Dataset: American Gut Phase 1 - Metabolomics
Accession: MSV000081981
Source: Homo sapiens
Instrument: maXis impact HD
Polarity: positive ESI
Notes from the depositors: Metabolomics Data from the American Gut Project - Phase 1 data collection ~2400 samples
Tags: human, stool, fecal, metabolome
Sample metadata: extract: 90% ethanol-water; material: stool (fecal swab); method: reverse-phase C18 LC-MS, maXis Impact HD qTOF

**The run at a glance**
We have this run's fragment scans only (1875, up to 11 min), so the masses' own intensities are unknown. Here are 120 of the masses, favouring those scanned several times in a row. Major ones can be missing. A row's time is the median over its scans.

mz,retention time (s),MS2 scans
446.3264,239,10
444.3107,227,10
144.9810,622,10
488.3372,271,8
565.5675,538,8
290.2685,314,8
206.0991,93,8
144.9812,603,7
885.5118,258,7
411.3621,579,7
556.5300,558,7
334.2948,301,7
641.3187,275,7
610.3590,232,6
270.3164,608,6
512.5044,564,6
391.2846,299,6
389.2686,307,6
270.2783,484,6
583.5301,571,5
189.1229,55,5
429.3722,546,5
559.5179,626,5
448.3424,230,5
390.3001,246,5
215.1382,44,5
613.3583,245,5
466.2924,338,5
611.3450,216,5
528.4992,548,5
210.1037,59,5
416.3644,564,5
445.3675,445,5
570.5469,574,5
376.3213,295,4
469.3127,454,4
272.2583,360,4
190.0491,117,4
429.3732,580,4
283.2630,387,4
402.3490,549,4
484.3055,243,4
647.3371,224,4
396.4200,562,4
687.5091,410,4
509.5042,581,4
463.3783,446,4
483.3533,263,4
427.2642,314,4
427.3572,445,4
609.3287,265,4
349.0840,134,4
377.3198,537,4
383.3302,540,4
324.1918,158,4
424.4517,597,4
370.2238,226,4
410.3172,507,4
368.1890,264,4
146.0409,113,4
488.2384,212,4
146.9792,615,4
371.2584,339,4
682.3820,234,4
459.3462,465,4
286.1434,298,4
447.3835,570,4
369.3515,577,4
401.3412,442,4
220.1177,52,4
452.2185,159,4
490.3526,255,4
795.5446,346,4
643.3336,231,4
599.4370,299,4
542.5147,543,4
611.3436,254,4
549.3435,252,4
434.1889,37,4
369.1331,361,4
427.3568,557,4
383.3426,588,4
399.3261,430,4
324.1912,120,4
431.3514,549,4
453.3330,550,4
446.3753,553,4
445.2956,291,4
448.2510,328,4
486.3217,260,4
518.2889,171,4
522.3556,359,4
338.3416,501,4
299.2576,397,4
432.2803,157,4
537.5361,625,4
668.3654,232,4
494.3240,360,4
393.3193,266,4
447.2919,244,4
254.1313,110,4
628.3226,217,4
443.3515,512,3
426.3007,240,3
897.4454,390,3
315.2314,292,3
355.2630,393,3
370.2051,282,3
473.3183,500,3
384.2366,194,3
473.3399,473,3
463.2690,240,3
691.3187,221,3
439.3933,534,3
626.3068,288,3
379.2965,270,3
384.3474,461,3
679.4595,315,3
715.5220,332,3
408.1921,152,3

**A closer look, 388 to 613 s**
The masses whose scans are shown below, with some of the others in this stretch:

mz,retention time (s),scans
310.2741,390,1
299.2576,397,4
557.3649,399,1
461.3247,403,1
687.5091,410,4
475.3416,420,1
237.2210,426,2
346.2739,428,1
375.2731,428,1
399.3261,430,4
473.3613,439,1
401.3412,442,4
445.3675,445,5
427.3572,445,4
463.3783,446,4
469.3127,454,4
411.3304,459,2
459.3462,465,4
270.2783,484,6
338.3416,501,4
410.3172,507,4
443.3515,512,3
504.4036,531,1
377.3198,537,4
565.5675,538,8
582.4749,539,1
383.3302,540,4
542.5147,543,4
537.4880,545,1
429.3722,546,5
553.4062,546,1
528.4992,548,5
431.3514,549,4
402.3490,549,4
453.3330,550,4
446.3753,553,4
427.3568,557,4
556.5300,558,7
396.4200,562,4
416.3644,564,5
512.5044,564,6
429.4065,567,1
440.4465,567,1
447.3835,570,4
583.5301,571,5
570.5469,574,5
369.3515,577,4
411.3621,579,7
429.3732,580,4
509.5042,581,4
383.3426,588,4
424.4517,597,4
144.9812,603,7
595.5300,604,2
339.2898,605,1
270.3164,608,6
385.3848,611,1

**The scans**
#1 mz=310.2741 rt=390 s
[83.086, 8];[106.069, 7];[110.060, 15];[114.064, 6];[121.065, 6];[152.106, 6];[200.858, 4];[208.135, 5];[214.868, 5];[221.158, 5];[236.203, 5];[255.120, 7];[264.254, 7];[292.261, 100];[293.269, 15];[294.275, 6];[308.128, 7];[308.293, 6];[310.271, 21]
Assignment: The ion is C19H36NO2+. This scan alone may not settle the call. (p = 0.93).
Annotated peaks: m/z 310.271 C19H36NO2+ precursor; m/z 292.261 C19H34NO+ (loss of H2O); m/z 152.106 C9H14NO+; m/z 121.065 C8H9O+; m/z 110.060 C6H8NO+

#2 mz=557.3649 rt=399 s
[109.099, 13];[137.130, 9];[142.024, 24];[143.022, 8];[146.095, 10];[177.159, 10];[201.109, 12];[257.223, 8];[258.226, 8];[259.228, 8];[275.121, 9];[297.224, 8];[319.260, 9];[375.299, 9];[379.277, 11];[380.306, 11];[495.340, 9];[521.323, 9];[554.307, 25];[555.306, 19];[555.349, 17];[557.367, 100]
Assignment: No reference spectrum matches. No formula scored well.

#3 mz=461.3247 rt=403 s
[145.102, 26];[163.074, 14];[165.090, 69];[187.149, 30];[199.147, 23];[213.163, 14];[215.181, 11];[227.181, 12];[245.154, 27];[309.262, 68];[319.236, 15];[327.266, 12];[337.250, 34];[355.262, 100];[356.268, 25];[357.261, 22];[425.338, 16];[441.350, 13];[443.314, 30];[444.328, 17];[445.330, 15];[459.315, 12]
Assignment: The ion is C28H45O5+.

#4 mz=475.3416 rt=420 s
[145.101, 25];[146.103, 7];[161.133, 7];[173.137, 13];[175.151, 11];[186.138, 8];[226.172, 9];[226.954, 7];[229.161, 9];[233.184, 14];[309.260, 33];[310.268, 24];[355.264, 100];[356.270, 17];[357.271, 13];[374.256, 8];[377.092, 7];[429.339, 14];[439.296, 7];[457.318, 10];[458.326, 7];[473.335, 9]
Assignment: Best ion formula, uncertain: C29H47O5+.

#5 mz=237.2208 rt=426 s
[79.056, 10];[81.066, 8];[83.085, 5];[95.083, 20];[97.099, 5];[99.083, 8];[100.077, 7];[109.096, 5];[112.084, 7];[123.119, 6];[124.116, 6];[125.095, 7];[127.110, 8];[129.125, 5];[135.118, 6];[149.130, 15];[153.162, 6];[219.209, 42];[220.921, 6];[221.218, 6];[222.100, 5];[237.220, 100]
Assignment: The ion is C16H29O+.

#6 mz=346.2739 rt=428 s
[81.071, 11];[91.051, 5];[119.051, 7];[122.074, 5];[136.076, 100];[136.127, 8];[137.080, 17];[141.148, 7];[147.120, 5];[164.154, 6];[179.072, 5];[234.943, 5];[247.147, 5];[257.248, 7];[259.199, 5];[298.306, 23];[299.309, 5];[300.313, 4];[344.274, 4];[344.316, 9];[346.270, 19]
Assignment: Best ion formula, uncertain: C22H36NO2+. This ion alone may not settle the call.

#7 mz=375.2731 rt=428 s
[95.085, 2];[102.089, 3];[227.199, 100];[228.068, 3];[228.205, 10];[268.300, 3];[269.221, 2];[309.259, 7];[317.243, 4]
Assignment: Best ion formula, uncertain: C20H39O6+. This scan alone may not settle the call. (p = 0.74).
Annotated peaks: m/z 227.199 C14H27O2+
Ranked candidates for C20H38O6 [M+H]+: 2-[2-(3-methoxy-3-oxopropoxy)ethoxy]ethyl dodecanoate, CCCCCCCCCCCC(=O)OCCOCCOCCC(=O)OC 11%; 2-[2-(2-acetyloxyethoxy)ethoxy]ethyl dodecanoate, CCCCCCCCCCCC(=O)OCCOCCOCCOC(C)=O 5%; ascr#24, CC(CCCCCCCCCCCC(=O)O)OC1OC(C)C(O)CC1O 5%; oscr#24, CC1OC(OCCCCCCCCCCCCCC(=O)O)C(O)CC1O 4%; not listed 75%

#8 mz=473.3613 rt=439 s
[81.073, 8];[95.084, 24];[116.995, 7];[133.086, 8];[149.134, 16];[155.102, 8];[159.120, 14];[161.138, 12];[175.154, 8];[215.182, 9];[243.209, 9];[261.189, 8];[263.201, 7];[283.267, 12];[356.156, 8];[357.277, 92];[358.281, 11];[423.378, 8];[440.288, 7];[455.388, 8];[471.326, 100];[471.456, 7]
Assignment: Best ion formula, uncertain: C30H49O4+. Much of the strong signal is not assigned to this ion.

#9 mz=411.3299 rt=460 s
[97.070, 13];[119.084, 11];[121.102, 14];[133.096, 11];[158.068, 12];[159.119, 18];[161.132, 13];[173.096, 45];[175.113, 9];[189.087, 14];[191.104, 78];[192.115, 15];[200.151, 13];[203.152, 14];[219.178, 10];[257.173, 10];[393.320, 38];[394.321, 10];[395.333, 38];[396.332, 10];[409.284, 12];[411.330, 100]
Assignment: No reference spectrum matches. No formula scored well. Low-mass fragments fit 161.132 C12H17+.

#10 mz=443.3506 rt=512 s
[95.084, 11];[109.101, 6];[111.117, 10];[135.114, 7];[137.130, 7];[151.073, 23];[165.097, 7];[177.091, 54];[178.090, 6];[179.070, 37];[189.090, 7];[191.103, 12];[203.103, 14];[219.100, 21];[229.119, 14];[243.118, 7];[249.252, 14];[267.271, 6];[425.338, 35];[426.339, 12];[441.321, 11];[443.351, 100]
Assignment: Best ion formula, uncertain: C29H47O3+. (p = 0.83).
Annotated peaks: m/z 443.351 C29H47O3+ precursor; m/z 425.338 C29H45O2+ (loss of H2O); m/z 219.100 C13H15O3+; m/z 189.090 C12H13O2+; m/z 179.070 C10H11O3+; m/z 177.091 C11H13O2+; m/z 111.117 C8H15+; m/z 109.101 C8H13+

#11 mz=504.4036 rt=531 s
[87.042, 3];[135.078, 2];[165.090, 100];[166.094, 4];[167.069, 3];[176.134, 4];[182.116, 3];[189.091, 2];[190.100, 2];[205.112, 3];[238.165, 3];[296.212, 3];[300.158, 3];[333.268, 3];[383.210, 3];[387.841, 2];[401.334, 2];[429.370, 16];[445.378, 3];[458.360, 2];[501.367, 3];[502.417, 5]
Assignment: Best ion formula, uncertain: C31H54NO4+. (p = 0.57).
Annotated peaks: m/z 429.370 C29H49O2+ (loss of C2H5NO2); m/z 165.090 C10H13O2+

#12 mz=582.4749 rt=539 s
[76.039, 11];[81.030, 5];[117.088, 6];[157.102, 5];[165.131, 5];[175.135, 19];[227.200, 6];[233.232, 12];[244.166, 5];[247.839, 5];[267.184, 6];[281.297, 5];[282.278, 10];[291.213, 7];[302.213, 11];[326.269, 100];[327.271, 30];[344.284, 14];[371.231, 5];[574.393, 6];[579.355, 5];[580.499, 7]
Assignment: Best ion formula, uncertain: C34H64NO6+. This scan alone may not settle the call. (p = 0.79).
Annotated peaks: m/z 326.269 C19H36NO3+; m/z 282.278 C18H36NO+; m/z 227.200 C14H27O2+; m/z 175.135 C12H17N+•; m/z 76.039 C2H6NO2+

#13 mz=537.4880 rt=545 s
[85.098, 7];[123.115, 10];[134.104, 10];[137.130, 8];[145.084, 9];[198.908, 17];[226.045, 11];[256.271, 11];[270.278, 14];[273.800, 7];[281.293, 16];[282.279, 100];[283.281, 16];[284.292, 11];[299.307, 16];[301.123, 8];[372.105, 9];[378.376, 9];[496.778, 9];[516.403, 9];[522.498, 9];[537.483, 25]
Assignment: The ion is C34H65O4+. This scan alone may not settle the call. Much of the strong signal is not assigned to this ion.

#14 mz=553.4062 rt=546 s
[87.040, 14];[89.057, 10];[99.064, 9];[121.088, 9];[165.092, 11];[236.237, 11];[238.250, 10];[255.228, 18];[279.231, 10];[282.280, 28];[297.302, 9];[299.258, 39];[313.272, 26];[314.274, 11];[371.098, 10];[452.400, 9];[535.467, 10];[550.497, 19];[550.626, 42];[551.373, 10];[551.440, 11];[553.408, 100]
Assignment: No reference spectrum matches. No formula scored well.

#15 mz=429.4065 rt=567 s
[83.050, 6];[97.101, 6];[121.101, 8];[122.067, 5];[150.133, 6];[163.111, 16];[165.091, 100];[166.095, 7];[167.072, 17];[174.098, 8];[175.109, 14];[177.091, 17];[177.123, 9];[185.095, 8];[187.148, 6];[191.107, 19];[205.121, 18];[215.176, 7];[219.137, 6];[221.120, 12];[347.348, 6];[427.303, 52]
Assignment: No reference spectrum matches. No formula scored well. Low-mass fragments fit 165.091 C10H13O2+, 163.111 C11H15O+, 121.101 C9H13+, 97.101 C7H13+.

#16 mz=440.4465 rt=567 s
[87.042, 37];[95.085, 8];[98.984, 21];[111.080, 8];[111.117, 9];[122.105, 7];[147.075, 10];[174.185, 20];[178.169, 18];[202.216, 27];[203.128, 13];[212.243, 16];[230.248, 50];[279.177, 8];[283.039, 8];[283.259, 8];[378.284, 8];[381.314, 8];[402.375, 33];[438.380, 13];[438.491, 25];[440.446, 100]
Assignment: Best ion formula, uncertain: C28H58NO2+.

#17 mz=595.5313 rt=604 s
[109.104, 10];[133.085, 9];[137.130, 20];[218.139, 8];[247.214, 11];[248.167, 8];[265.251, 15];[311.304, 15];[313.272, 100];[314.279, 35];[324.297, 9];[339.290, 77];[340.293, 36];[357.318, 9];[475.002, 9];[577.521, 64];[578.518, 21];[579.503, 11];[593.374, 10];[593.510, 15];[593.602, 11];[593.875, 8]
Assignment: Best ion formula, uncertain: C37H71O5+.

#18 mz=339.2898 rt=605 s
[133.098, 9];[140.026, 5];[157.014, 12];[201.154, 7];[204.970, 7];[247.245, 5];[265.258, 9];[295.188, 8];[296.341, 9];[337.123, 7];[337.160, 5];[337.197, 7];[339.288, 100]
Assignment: Best ion formula, uncertain: C21H39O3+. Possibly formed in the source.

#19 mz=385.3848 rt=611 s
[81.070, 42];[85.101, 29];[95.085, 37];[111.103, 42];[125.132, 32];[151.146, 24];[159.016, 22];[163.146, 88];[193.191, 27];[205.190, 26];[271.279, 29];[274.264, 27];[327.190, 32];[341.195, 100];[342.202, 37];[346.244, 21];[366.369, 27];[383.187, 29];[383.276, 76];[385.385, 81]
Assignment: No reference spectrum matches. No formula scored well. Low-mass fragments fit 125.132 C9H17+, 95.085 C7H11+, 85.101 C6H13+, 81.070 C6H9+.

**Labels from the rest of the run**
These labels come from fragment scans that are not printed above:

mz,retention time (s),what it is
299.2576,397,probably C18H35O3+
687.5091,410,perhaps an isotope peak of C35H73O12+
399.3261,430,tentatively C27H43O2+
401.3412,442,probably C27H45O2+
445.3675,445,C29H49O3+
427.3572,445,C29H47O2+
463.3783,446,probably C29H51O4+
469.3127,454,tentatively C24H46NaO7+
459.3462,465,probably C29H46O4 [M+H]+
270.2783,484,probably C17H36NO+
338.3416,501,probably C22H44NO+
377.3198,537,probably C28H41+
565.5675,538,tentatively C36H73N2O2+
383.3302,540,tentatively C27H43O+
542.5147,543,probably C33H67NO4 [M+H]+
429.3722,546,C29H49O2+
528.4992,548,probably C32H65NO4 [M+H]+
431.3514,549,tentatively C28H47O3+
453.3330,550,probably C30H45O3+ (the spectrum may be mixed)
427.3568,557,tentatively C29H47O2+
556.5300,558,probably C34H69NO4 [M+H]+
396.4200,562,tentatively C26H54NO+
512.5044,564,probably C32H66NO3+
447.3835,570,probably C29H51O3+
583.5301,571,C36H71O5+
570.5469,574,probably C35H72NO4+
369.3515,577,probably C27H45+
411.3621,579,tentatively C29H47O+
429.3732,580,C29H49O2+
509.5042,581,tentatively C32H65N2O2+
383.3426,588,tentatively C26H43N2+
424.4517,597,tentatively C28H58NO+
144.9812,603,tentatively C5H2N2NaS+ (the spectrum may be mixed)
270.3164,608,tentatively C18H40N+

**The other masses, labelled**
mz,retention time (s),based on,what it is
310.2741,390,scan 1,probably C19H36NO2+
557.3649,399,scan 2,unknown
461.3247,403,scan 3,probably C28H45O5+
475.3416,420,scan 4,tentatively C29H47O5+
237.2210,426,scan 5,probably C16H29O+
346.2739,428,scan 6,tentatively C22H36NO2+
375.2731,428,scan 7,tentatively C20H39O6+
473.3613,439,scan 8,tentatively C30H49O4+ (the spectrum may be mixed)
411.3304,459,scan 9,unknown
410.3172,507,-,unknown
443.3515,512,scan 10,tentatively C29H47O3+
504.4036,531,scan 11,tentatively C31H54NO4+
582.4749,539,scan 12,tentatively C34H64NO6+
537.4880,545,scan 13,probably C34H65O4+ (the spectrum may be mixed)
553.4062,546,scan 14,unknown
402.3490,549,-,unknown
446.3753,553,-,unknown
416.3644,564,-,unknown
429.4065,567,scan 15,unknown
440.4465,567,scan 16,tentatively C28H58NO2+
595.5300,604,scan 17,tentatively C37H71O5+
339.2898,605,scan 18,tentatively C21H39O3+
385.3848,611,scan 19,unknown